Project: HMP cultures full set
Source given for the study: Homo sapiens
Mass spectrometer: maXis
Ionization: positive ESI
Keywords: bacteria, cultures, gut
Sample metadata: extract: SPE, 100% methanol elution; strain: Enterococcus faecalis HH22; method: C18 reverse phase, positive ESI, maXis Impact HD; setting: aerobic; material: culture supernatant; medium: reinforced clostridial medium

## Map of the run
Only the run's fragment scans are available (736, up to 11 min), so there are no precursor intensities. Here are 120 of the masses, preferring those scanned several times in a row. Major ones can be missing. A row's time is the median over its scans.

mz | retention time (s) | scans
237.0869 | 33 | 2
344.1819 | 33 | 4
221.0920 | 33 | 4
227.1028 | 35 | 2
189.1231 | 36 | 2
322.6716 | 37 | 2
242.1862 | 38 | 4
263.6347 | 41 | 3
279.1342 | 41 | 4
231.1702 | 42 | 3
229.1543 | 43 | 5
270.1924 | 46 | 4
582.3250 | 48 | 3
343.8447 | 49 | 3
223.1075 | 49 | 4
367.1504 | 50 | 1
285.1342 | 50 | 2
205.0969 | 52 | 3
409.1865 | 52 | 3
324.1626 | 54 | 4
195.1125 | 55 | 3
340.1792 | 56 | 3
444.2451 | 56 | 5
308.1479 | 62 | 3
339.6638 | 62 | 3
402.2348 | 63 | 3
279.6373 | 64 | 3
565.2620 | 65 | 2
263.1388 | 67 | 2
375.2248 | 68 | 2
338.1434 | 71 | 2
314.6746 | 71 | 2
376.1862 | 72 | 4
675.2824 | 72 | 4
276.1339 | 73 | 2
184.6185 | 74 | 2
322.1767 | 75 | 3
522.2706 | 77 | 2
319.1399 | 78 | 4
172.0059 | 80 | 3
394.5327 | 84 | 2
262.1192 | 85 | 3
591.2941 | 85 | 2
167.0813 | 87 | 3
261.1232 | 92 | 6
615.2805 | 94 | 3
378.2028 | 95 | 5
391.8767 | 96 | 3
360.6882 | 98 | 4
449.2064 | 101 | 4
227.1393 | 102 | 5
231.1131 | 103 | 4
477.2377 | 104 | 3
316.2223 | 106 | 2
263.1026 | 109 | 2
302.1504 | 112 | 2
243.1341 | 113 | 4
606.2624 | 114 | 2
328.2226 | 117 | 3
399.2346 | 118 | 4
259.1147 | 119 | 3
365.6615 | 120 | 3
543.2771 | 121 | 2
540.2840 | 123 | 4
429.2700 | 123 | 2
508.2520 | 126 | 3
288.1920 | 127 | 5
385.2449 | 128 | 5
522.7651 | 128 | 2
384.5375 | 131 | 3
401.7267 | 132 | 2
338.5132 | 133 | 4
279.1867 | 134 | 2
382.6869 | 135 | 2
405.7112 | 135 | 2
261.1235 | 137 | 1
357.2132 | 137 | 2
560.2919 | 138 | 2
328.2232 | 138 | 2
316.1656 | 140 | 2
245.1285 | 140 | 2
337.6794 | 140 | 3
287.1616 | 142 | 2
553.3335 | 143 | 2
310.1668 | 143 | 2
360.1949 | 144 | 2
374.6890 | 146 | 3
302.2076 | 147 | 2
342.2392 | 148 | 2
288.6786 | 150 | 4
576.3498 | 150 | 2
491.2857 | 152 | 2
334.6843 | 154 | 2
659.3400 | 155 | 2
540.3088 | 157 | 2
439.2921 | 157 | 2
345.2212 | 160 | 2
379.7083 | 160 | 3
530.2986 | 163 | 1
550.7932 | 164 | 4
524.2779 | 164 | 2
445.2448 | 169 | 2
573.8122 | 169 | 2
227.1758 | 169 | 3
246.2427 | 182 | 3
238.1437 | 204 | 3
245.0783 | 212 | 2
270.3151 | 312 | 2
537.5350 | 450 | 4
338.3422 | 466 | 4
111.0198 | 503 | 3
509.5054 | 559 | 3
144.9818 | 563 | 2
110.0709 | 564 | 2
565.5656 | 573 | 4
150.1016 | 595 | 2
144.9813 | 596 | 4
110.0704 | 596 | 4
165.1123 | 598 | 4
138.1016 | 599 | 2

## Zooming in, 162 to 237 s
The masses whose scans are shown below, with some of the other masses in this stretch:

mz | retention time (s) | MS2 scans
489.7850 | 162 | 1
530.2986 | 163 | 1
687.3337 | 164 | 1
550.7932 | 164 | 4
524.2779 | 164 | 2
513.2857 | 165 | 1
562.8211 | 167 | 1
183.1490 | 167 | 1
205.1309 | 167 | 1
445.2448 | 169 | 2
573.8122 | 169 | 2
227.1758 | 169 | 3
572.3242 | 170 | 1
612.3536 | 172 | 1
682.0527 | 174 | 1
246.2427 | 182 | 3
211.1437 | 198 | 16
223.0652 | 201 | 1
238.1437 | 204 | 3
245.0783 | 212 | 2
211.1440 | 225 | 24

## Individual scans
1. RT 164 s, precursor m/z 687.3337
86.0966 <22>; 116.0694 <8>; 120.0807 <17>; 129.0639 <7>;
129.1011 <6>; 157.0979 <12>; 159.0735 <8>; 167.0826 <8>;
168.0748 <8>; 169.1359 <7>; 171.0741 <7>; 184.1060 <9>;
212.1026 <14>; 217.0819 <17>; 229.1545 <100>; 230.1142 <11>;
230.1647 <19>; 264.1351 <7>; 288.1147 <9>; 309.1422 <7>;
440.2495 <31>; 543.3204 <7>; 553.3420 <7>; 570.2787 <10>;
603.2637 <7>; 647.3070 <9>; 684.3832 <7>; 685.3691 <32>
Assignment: By mass alone: 116.0694 C5H10NO2+, 86.0966 C5H12N+. Commonly read as 86.0966 (leucine or isoleucine immonium), though other structures fit.

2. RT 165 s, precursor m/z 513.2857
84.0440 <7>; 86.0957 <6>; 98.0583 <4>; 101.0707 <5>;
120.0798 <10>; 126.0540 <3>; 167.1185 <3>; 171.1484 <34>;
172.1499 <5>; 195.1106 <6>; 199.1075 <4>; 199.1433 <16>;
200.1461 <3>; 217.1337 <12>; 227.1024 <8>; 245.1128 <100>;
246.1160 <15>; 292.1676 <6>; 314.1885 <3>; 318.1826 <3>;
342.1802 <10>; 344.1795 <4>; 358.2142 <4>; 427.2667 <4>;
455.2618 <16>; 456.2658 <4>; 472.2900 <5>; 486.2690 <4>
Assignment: By mass alone: 86.0957 C5H12N+, 84.0440 C4H6NO+.

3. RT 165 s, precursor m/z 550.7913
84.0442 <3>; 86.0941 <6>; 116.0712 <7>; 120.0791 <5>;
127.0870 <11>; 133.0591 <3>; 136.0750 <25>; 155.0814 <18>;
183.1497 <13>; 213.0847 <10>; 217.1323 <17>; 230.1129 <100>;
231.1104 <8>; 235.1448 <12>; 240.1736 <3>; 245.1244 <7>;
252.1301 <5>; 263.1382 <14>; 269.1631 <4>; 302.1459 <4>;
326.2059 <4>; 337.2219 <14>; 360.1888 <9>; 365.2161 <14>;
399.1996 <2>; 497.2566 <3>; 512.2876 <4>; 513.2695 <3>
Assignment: By mass alone: 127.0870 C6H11N2O+, 116.0712 C5H10NO2+.

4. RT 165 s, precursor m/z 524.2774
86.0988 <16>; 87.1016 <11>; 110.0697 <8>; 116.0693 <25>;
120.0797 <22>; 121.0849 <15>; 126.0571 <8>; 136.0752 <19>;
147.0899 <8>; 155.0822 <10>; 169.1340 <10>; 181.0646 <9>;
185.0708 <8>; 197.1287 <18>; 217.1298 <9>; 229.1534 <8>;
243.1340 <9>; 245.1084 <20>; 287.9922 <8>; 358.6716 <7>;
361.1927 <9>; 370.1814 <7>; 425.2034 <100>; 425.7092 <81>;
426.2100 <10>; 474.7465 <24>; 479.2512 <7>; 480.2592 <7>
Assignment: By mass alone: 169.1340 C9H17N2O+, 121.0849 C5H13O3+, 116.0693 C5H10NO2+.

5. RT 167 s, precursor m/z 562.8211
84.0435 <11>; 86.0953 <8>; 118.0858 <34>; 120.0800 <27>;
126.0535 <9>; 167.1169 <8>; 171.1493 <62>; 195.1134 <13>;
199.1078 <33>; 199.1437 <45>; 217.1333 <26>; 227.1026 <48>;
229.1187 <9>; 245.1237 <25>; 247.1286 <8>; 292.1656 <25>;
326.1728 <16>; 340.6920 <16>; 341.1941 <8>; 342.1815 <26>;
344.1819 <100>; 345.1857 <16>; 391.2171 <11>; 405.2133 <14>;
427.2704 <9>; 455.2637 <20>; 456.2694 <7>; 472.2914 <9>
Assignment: By mass alone: 118.0858 C5H12NO2+, 86.0953 C5H12N+.

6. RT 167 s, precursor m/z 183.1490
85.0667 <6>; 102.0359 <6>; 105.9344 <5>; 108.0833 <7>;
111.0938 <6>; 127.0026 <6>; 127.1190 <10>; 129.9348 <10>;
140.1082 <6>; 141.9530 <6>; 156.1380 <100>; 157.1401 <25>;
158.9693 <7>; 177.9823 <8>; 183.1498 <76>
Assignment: Ion formula C10H19N2O+; adduct and structure open. This scan alone may not settle the call. Confidence 0.95.
Peak formulas, by exact mass: m/z 156.1380 C9H18NO+ (loss of HCN); m/z 183.1498 precursor

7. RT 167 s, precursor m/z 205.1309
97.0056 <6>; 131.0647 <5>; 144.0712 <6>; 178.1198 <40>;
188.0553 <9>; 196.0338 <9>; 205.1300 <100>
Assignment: Ion formula C10H18N2NaO+; adduct and structure open. This scan alone may not settle the call. Confidence 0.92.
Peak formulas, by exact mass: m/z 178.1198 C9H17NNaO+ (loss of HCN); m/z 205.1300 precursor

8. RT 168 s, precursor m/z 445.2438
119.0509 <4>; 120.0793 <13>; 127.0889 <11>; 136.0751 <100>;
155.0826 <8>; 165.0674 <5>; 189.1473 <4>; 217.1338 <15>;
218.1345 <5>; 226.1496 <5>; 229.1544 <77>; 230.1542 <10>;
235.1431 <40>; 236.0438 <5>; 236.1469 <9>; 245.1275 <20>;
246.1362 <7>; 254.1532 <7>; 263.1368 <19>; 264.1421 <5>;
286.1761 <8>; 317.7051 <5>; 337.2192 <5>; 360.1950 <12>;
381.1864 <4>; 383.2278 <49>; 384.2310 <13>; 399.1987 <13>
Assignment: Candidate ion formulas, none certain: C23H33N4O5+ 0.09. Neutral losses: C2H6O to 399.1987.

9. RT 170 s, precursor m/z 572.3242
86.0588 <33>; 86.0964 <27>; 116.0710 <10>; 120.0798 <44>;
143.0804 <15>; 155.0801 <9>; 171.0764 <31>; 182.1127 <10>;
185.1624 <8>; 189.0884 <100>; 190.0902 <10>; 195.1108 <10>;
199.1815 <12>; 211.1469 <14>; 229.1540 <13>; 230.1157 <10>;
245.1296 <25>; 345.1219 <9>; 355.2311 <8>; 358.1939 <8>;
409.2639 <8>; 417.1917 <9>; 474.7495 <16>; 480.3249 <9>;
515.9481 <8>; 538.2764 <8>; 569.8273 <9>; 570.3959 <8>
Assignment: By mass alone: 116.0710 C5H10NO2+, 86.0964 C5H12N+, 86.0588 C4H8NO+. Commonly read as 86.0964 (leucine or isoleucine immonium), though other structures fit.

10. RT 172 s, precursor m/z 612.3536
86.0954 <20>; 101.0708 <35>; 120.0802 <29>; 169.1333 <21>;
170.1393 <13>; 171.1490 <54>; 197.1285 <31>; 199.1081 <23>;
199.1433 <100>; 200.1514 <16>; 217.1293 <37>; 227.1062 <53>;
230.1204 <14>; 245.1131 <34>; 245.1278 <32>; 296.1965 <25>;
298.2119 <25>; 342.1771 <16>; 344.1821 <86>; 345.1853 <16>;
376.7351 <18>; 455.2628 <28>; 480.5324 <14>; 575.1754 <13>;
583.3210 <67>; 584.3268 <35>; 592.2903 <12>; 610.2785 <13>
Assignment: By mass alone: 101.0708 C4H9N2O+, 86.0954 C5H12N+. Commonly read as 86.0954 (leucine or isoleucine immonium), though other structures fit.

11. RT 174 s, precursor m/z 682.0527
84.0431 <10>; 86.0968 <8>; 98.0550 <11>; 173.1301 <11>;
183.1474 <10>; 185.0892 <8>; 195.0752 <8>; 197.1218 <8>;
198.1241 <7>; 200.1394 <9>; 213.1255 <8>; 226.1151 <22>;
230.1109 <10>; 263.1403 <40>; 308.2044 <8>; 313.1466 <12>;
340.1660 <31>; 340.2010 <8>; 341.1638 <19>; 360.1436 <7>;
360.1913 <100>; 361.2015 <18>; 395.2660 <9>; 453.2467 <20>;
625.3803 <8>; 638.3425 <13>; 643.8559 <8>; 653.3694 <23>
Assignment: By mass alone: 86.0968 C5H12N+.

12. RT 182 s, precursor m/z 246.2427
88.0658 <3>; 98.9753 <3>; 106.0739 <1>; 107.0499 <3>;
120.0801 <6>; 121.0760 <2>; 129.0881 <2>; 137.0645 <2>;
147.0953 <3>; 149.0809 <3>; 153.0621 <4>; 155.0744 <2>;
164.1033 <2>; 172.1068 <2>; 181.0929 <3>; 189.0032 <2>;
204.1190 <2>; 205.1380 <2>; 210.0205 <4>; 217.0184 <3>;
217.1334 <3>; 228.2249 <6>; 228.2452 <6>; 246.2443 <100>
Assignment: No confident match or formula.

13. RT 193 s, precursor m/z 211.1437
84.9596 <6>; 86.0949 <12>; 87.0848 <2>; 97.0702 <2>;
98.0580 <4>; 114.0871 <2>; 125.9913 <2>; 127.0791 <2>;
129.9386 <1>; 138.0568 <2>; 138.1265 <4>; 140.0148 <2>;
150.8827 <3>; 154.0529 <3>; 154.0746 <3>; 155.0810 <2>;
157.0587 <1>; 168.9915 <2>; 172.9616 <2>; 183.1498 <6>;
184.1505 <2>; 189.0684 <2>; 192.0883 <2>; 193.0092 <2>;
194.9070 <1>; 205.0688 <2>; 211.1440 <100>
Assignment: Ion formula C11H19N2O2+; adduct and structure open.

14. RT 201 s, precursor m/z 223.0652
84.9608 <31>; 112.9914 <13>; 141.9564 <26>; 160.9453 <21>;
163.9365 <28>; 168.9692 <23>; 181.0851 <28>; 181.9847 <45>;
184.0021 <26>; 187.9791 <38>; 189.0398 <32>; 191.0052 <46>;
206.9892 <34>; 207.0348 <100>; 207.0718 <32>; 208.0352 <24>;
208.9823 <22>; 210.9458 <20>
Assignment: Likely siloxane background ion. This scan alone may not settle the call. Confidence 0.92.

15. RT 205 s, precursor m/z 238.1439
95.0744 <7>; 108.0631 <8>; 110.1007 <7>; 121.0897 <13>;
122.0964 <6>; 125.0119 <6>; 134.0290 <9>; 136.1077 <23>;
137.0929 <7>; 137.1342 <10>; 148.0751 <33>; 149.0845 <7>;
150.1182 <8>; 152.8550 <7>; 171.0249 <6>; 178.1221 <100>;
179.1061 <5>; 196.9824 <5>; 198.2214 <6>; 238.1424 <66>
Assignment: Tentative composition C13H20NO3+. Confidence 0.76.
Peak formulas, by exact mass: m/z 122.0964 C8H12N+; m/z 148.0751 C9H10NO+ (loss of C4H10O2); m/z 178.1221 C11H16NO+ (loss of C2H4O2); m/z 179.1061 C11H15O2+ (loss of C2H5NO); m/z 238.1424 precursor

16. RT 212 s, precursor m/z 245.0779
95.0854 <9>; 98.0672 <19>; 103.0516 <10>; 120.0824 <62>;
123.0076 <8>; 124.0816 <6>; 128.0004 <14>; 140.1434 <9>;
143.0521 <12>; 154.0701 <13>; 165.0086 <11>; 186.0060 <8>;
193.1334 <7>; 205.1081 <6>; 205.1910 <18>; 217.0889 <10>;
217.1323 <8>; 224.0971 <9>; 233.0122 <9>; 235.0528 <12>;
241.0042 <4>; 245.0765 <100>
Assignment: By mass alone: 95.0854 C7H11+.

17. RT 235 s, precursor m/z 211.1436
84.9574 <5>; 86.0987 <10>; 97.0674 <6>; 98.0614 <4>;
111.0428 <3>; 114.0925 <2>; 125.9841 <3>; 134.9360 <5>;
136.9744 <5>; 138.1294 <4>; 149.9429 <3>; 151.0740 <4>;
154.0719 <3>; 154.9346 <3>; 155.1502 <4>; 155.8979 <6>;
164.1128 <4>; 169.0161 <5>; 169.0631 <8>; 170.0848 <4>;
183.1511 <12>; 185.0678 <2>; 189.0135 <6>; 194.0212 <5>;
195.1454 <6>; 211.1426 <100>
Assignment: Tentative composition C11H19N2O2+.

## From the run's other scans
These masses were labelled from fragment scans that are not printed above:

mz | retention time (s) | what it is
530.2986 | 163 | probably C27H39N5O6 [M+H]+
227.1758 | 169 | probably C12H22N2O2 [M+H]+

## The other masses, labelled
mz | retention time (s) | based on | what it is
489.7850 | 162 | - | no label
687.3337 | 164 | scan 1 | no label
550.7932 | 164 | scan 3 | no label
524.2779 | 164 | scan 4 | no label
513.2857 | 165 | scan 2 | no label
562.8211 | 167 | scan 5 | no label
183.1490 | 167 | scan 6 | probably C10H19N2O+
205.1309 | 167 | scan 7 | probably C10H18N2NaO+
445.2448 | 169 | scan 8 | no label
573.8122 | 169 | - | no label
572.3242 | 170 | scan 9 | no label
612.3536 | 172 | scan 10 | no label
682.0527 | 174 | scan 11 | no label
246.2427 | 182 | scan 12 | no label
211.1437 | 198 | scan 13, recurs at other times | probably C11H19N2O2+ (perhaps background, or a peak's tail)
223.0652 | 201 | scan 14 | probably a siloxane background ion
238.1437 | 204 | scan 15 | tentatively C13H20NO3+
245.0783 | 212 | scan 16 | no label
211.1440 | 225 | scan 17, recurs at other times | tentatively C11H19N2O2+ (perhaps background, or a peak's tail)